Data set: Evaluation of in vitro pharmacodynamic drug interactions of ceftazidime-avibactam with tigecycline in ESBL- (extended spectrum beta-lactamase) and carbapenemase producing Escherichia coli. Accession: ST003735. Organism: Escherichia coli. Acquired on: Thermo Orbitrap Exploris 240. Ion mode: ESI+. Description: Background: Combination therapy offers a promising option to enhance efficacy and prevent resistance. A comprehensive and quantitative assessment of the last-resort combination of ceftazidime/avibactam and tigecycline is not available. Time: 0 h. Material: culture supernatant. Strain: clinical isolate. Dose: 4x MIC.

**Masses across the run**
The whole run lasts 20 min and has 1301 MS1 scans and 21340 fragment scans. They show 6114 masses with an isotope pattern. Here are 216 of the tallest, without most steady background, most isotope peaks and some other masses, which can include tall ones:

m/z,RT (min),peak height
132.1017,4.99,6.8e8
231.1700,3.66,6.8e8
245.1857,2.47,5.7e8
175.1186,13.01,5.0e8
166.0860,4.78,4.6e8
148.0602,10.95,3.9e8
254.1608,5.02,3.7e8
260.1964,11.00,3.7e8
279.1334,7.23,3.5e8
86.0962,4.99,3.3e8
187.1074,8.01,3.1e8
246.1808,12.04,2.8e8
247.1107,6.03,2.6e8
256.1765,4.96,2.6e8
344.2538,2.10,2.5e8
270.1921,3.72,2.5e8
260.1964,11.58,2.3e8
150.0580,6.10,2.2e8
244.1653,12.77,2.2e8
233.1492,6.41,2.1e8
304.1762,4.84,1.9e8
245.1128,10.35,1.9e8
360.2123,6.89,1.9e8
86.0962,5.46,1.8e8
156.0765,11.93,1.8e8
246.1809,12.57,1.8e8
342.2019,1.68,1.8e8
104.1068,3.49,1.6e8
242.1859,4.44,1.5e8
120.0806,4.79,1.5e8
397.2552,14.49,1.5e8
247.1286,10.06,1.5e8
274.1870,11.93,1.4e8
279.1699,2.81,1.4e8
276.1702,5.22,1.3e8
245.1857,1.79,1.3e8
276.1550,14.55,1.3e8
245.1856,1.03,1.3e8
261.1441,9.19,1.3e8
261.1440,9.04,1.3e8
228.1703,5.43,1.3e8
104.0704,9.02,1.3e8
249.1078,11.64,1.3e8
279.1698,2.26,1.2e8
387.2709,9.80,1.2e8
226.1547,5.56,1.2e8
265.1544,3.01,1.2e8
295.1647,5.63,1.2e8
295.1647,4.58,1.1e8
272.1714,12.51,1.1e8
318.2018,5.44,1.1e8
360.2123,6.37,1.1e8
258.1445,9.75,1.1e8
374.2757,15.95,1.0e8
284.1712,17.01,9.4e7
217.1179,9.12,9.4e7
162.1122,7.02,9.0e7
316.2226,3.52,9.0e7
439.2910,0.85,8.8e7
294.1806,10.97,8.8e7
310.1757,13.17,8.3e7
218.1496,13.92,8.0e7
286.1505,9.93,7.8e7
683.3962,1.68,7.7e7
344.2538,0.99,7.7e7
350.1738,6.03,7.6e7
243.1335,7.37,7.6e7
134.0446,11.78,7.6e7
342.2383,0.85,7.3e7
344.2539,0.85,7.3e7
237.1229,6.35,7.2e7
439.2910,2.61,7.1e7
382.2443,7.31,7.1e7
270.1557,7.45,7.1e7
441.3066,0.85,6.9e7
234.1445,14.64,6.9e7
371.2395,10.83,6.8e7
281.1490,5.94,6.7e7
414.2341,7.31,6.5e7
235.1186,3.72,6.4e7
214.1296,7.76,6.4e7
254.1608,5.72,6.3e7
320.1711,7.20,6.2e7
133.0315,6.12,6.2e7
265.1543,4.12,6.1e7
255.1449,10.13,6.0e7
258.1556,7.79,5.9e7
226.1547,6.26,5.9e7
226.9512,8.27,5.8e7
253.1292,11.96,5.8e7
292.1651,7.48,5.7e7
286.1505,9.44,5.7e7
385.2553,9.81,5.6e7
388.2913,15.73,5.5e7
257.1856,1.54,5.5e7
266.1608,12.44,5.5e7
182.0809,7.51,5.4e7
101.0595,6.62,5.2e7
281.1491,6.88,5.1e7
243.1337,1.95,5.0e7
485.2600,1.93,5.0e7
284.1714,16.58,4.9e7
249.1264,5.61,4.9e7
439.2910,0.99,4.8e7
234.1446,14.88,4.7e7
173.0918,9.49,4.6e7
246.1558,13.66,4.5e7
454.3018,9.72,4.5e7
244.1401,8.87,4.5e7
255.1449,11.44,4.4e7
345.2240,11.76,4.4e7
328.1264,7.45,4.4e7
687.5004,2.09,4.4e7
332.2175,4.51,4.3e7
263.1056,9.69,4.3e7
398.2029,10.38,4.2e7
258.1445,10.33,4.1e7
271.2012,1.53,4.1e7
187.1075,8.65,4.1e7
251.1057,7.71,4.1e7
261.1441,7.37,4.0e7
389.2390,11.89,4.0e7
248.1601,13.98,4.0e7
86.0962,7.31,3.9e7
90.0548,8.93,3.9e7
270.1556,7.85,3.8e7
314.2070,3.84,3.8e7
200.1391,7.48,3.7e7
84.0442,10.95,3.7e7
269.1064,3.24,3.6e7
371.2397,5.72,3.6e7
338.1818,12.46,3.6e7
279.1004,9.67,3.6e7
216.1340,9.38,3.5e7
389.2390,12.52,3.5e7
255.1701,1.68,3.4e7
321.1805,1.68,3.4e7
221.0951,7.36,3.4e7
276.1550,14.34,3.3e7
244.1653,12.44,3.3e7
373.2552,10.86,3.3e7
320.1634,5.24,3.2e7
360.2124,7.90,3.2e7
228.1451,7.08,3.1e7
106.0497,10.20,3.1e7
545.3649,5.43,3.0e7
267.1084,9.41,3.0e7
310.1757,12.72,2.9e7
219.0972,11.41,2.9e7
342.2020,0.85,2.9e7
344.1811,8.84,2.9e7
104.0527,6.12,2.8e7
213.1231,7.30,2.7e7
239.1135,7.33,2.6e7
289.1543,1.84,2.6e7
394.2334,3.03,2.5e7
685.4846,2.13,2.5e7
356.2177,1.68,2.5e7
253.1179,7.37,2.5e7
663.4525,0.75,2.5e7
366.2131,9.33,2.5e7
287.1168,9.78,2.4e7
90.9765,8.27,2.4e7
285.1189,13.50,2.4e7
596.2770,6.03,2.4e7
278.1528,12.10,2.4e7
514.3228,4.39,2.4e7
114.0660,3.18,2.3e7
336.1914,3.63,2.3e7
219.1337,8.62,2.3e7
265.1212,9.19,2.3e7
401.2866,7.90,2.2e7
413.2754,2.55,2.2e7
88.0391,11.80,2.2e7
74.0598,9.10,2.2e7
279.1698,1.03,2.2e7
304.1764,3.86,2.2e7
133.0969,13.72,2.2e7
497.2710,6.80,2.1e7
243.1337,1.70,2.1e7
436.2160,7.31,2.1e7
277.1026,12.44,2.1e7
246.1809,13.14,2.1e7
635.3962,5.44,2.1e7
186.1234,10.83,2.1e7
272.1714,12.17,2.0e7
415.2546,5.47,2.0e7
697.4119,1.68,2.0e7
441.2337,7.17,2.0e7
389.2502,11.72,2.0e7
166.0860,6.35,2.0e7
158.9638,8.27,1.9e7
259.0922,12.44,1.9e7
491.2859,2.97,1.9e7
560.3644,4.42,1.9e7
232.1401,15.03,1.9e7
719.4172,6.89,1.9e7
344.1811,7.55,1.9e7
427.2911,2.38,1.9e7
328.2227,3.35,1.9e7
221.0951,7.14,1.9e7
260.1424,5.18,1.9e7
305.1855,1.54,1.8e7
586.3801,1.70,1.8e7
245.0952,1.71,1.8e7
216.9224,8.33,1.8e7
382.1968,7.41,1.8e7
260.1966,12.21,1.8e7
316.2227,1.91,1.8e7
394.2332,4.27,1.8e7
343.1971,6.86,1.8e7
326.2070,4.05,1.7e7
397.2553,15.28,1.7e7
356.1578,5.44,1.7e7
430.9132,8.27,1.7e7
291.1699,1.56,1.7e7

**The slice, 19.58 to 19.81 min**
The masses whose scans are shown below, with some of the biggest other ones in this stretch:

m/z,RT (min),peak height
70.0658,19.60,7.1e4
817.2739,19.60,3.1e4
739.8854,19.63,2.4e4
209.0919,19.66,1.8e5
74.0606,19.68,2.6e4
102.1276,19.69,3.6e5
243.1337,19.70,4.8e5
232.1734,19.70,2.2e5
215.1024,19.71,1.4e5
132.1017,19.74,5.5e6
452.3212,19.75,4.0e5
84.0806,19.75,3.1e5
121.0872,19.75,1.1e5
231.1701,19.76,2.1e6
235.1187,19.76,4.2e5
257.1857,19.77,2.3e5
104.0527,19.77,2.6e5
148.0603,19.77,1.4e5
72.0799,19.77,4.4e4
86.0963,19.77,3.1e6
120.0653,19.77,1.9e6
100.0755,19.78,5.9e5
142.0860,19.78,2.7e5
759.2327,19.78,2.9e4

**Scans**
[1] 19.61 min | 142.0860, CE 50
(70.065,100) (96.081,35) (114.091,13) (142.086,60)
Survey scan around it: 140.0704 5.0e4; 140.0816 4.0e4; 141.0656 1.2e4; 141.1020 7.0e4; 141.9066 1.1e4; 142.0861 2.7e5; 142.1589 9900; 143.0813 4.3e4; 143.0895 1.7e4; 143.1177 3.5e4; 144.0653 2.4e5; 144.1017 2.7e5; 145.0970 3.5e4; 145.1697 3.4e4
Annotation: The ion is C7H12NO2+. Confidence 1.00.
Structure candidates for C7H11NO2 [M+H]+, most likely first:
CC1OC(=O)C2CCCN12, p=0.18
none of these, p=0.82
Annotated peaks:
m/z 70.065 C4H8N+
m/z 96.081 C6H10N+
m/z 114.091 C6H12NO+
m/z 142.086 C7H12NO2+ (precursor)

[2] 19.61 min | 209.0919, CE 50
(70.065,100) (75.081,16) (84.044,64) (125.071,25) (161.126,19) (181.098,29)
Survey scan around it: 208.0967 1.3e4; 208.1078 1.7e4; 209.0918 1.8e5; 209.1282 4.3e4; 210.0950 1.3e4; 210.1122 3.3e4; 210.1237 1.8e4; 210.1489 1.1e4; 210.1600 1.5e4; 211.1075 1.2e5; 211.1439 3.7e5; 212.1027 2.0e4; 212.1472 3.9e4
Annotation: The ion is C10H13N2O3+. Confidence 1.00. Class: Carboxylic acids and derivatives.
Structure candidates, most likely first:
1,7-diazatricyclo[7.3.0.03,7]dodecane-2,6,8-trione, O=C1C2CCC(=O)N2C(=O)C2CCCN12 as [M+H]+, p=0.21
Cyclo(Pro-Glu), O=C(O)CCC1NC(=O)C2CCCN2C1=O as [M+H-H2O]+, p=0.10
PyroGlu-Pro, O=C1CCC(C(=O)N2CCCC2C(=O)O)N1 as [M+H-H2O]+, p=0.06
none of these, p=0.63
Annotated peaks:
m/z 70.065 C4H8N+
m/z 84.044 C4H6NO+
m/z 125.071 C6H9N2O+
m/z 181.098 C9H13N2O2+

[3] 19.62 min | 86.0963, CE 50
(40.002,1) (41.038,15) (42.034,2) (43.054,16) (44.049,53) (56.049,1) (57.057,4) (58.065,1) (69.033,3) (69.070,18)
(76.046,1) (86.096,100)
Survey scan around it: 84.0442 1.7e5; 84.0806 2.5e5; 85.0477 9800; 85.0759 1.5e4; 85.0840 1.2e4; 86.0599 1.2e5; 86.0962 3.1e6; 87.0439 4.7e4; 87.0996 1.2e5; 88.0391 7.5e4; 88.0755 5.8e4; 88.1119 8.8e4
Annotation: The ion is C5H12N+. Confidence 1.00.
Annotated peaks:
m/z 41.038 C3H5+
m/z 43.054 C3H7+
m/z 44.049 C2H6N+
m/z 69.070 C5H9+
m/z 86.096 C5H12N+ (precursor)

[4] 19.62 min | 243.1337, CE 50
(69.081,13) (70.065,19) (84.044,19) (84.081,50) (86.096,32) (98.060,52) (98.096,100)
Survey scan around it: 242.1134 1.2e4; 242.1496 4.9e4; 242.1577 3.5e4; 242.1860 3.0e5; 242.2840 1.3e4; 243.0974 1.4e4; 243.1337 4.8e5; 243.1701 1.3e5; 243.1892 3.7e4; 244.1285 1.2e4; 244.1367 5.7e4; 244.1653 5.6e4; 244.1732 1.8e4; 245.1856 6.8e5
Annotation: The ion is C11H19N2O4+. Confidence 0.99.
Annotated peaks:
m/z 70.065 C4H8N+
m/z 84.044 C4H6NO+
m/z 84.081 C5H10N+
m/z 86.096 C5H12N+
m/z 98.060 C5H8NO+
m/z 98.096 C6H12N+

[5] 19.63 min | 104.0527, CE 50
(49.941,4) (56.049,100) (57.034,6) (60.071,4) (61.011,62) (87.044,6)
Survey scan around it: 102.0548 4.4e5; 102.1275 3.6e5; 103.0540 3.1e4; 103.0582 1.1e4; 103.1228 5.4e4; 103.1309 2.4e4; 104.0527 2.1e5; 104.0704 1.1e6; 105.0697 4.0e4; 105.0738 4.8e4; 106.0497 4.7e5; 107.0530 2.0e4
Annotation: The ion is C4H10NS+. Possibly formed in the source. Confidence 1.00.
Annotated peaks:
m/z 56.049 C3H6N+
m/z 61.011 C2H5S+

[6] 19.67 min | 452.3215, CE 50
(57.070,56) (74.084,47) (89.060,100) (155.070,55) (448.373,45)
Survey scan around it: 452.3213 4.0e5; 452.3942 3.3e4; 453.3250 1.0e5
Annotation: [M+NH4]+ of C22H42O8; a weak lead is Bis[2-(2-butoxyethoxy)ethyl] hexandioate, CCCCOCCOCCOC(=O)CCCCC(=O)OCCOCCOCCCC or something close to it. Confidence 0.56.
Structure candidates for C22H42O8 [M+NH4]+, most likely first:
Bis[2-(2-butoxyethoxy)ethyl] hexandioate, CCCCOCCOCCOC(=O)CCCCC(=O)OCCOCCOCCCC, p=0.42
none of these, p=0.58
Annotated peaks:
m/z 57.070 C4H9+
m/z 89.060 C4H9O2+
m/z 155.070 C8H11O3+

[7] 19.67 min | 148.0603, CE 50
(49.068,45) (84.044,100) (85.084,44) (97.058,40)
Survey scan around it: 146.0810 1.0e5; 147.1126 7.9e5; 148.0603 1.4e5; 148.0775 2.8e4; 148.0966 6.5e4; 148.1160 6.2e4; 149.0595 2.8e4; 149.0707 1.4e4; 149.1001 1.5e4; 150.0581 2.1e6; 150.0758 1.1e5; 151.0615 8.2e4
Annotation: Likely formula C5H9NO4 ([M+H]+, ion C5H10NO4+). Some main peaks are unassigned, so the spectrum may be mixed. The spectrum may be mixed.

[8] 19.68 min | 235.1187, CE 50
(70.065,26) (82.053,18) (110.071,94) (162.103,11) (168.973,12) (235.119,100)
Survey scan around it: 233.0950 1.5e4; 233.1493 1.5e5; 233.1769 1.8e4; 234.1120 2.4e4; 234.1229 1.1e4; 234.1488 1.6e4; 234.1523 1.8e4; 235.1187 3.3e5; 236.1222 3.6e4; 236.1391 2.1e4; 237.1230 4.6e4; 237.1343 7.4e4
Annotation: [M+H]+ of C11H14N4O2, probably Cyclo(his-pro), O=C1C(Cc2cnc[nH]2)N=C(O)C2CCCN12. Confidence 0.85. Class: Carboxylic acids and derivatives.
Structure candidates for C11H14N4O2 [M+H]+, most likely first:
Cyclo(his-pro), O=C1C(Cc2cnc[nH]2)N=C(O)C2CCCN12, p=0.85
none of these, p=0.15
Annotated peaks:
m/z 70.065 C4H8N+ pyrrolinium (proline/pyrrolidine immonium)
m/z 110.071 C5H8N3+ histidine immonium
m/z 162.103 C9H12N3+
m/z 235.119 C11H15N4O2+ (precursor)

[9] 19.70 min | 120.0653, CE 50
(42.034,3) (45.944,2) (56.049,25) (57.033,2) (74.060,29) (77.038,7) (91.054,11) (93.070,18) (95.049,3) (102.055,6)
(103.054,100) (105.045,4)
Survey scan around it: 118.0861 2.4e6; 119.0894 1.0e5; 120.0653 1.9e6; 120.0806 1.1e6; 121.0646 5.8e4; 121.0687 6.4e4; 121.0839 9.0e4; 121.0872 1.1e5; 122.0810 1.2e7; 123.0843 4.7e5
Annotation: The ion is C4H10NO3+.

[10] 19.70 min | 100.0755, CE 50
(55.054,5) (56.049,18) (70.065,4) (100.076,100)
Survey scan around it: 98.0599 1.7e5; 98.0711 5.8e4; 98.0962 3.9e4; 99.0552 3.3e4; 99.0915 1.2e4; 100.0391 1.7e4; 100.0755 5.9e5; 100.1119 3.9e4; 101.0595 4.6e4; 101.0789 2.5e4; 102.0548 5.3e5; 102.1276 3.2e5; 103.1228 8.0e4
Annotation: Likely formula C5H9NO ([M+H]+, ion C5H10NO+). Confidence 0.71.
Annotated peaks:
m/z 55.054 C4H7+
m/z 56.049 C3H6N+
m/z 70.065 C4H8N+
m/z 100.076 C5H10NO+ (precursor)

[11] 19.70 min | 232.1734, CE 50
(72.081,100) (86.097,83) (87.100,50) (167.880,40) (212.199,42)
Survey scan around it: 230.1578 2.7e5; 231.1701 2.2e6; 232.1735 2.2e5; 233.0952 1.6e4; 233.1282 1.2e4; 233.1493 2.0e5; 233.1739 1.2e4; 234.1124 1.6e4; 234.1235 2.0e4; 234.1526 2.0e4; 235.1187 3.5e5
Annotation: [M+H]+ of C11H22N2O3; a weak lead is ValylIsoleucine, CCC(C)C(NC(=O)C(N)C(C)C)C(=O)O or something close to it. Confidence 0.51. Class: Carboxylic acids and derivatives. The selected precursor is its M+1 isotope peak.

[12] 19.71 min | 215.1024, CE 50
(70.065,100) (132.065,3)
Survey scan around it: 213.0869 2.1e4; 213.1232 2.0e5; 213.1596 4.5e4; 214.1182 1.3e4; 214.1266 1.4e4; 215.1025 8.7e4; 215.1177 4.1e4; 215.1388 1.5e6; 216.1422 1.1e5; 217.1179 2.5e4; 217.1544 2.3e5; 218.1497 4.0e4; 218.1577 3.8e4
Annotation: Likely formula C9H14N2O4 ([M+H]+, ion C9H15N2O4+). Confidence 0.88. Class: Carboxylic acids and derivatives. The spectrum may be mixed.
Annotated peaks:
m/z 70.065 C4H8N+

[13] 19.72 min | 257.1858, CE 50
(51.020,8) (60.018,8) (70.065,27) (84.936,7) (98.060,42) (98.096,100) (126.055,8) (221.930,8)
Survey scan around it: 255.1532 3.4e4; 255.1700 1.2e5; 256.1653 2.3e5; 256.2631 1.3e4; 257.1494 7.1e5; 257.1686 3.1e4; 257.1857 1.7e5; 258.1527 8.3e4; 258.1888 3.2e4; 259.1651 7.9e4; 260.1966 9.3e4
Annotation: Best ion formula, uncertain: C13H25N2O3+. Confidence 0.83. The spectrum may be mixed.
Annotated peaks:
m/z 70.065 C4H8N+
m/z 98.060 C5H8NO+
m/z 98.096 C6H12N+
m/z 126.055 C6H8NO2+

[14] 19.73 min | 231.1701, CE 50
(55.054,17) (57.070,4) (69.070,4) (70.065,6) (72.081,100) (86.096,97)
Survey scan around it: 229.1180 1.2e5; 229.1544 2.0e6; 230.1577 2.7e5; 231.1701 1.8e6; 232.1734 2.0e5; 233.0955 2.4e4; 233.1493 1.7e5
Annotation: [M+H]+ of C11H22N2O3; a weak lead is ValylIsoleucine, CCC(C)C(NC(=O)C(N)C(C)C)C(=O)O or something close to it. Confidence 0.55. Class: Carboxylic acids and derivatives.
Annotated peaks:
m/z 55.054 C4H7+
m/z 70.065 C4H8N+
m/z 72.081 C4H10N+
m/z 86.096 C5H12N+

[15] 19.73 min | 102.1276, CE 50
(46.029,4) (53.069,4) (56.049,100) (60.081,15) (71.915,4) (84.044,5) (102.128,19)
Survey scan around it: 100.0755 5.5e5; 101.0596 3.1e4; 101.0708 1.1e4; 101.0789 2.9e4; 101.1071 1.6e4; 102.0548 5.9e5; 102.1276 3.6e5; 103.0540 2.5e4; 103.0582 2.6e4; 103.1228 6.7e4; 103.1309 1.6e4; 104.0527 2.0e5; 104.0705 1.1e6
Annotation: Likely formula C6H15N ([M+H]+, ion C6H16N+). The spectrum may be mixed.

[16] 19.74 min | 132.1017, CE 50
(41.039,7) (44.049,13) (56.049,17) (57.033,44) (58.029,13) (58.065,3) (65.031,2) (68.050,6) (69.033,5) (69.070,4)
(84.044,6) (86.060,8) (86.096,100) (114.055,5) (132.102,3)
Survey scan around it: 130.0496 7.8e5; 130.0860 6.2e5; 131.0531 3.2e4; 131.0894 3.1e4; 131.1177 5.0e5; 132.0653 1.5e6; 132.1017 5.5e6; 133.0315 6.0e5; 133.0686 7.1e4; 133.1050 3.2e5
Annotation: [M+H]+ of C6H13NO2; probably Leucine, CC(C)CC(N)C(=O)O or a near isomer. Confidence 0.83. Class: Carboxylic acids and derivatives.
Annotated peaks:
m/z 41.039 C3H5+
m/z 44.049 C2H6N+
m/z 56.049 C3H6N+
m/z 57.033 C3H5O+
m/z 58.029 C2H4NO+
m/z 68.050 C4H6N+
m/z 69.033 C4H5O+
m/z 84.044 C4H6NO+
m/z 86.060 C4H8NO+
m/z 86.096 C5H12N+
m/z 132.102 C6H14NO2+ (precursor)

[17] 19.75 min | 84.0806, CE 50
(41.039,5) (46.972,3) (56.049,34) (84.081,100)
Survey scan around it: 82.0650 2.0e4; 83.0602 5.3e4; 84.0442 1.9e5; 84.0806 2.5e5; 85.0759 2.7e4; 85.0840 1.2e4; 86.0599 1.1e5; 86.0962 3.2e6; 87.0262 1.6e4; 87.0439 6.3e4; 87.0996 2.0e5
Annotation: Likely formula C5H9N ([M+H]+, ion C5H10N+). Confidence 0.84.
Structure candidates for C5H9N [M+H]+, most likely first:
2-Methylbutyronitrile, CCC(C)C#N, p=0.07
1-methyl-1-azaspiro[2.2]pentane, CN1CC12CC2, p=0.03
none of these, p=0.90
Annotated peaks:
m/z 41.039 C3H5+
m/z 56.049 C3H6N+
m/z 84.081 C5H10N+ (precursor)

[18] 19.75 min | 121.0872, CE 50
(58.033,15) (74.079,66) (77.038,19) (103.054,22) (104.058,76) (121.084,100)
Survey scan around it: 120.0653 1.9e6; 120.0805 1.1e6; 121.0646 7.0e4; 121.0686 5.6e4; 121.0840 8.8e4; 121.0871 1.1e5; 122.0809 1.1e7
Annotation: Fragments with one fitting formula: 77.038 C6H5+. No formula scored well. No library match. The spectrum may be mixed.

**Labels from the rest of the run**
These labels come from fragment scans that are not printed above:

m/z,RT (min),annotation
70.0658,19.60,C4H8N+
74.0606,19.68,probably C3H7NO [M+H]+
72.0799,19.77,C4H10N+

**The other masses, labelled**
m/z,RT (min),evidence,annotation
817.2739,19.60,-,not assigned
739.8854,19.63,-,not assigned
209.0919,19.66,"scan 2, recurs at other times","C10H13N2O3+ (perhaps background, or a peak's tail)"
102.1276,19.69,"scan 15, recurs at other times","probably C6H15N [M+H]+ (the spectrum may be mixed) (perhaps background, or a peak's tail)"
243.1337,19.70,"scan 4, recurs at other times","C11H19N2O4+ (perhaps background, or a peak's tail)"
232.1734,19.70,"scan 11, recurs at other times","perhaps an isotope peak of C11H23N2O3+ (perhaps background, or a peak's tail)"
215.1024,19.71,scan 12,probably C9H14N2O4 [M+H]+ (the spectrum may be mixed)
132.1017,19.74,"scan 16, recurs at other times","likely Leucine or an isomer, C6H13NO2 [M+H]+ (perhaps background, or a peak's tail)"
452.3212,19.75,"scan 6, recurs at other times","tentatively Bis[2-(2-butoxyethoxy)ethyl] hexandioate or an isomer, C22H42O8 [M+NH4]+, usually a lab contaminant (perhaps background, or a peak's tail)"
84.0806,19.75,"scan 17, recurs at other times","probably C5H9N [M+H]+ (perhaps background, or a peak's tail)"
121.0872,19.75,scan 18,not assigned
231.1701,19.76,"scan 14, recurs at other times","tentatively ValylIsoleucine or an isomer, C11H22N2O3 [M+H]+ (perhaps background, or a peak's tail)"
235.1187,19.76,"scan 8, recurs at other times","likely Cyclo(his-pro), C11H14N4O2 [M+H]+ (perhaps background, or a peak's tail)"
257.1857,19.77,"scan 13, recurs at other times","tentatively C13H25N2O3+ (the spectrum may be mixed) (perhaps background, or a peak's tail)"
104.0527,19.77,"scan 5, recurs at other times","C4H10NS+ (perhaps background, or a peak's tail)"
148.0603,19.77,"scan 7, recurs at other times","probably C5H9NO4 [M+H]+ (the spectrum may be mixed) (perhaps background, or a peak's tail)"
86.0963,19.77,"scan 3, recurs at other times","C5H12N+ (perhaps background, or a peak's tail)"
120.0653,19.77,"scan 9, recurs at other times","probably C4H10NO3+ (perhaps background, or a peak's tail)"
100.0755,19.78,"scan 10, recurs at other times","probably C5H9NO [M+H]+ (perhaps background, or a peak's tail)"
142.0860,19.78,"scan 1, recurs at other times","C7H12NO2+ (perhaps background, or a peak's tail)"
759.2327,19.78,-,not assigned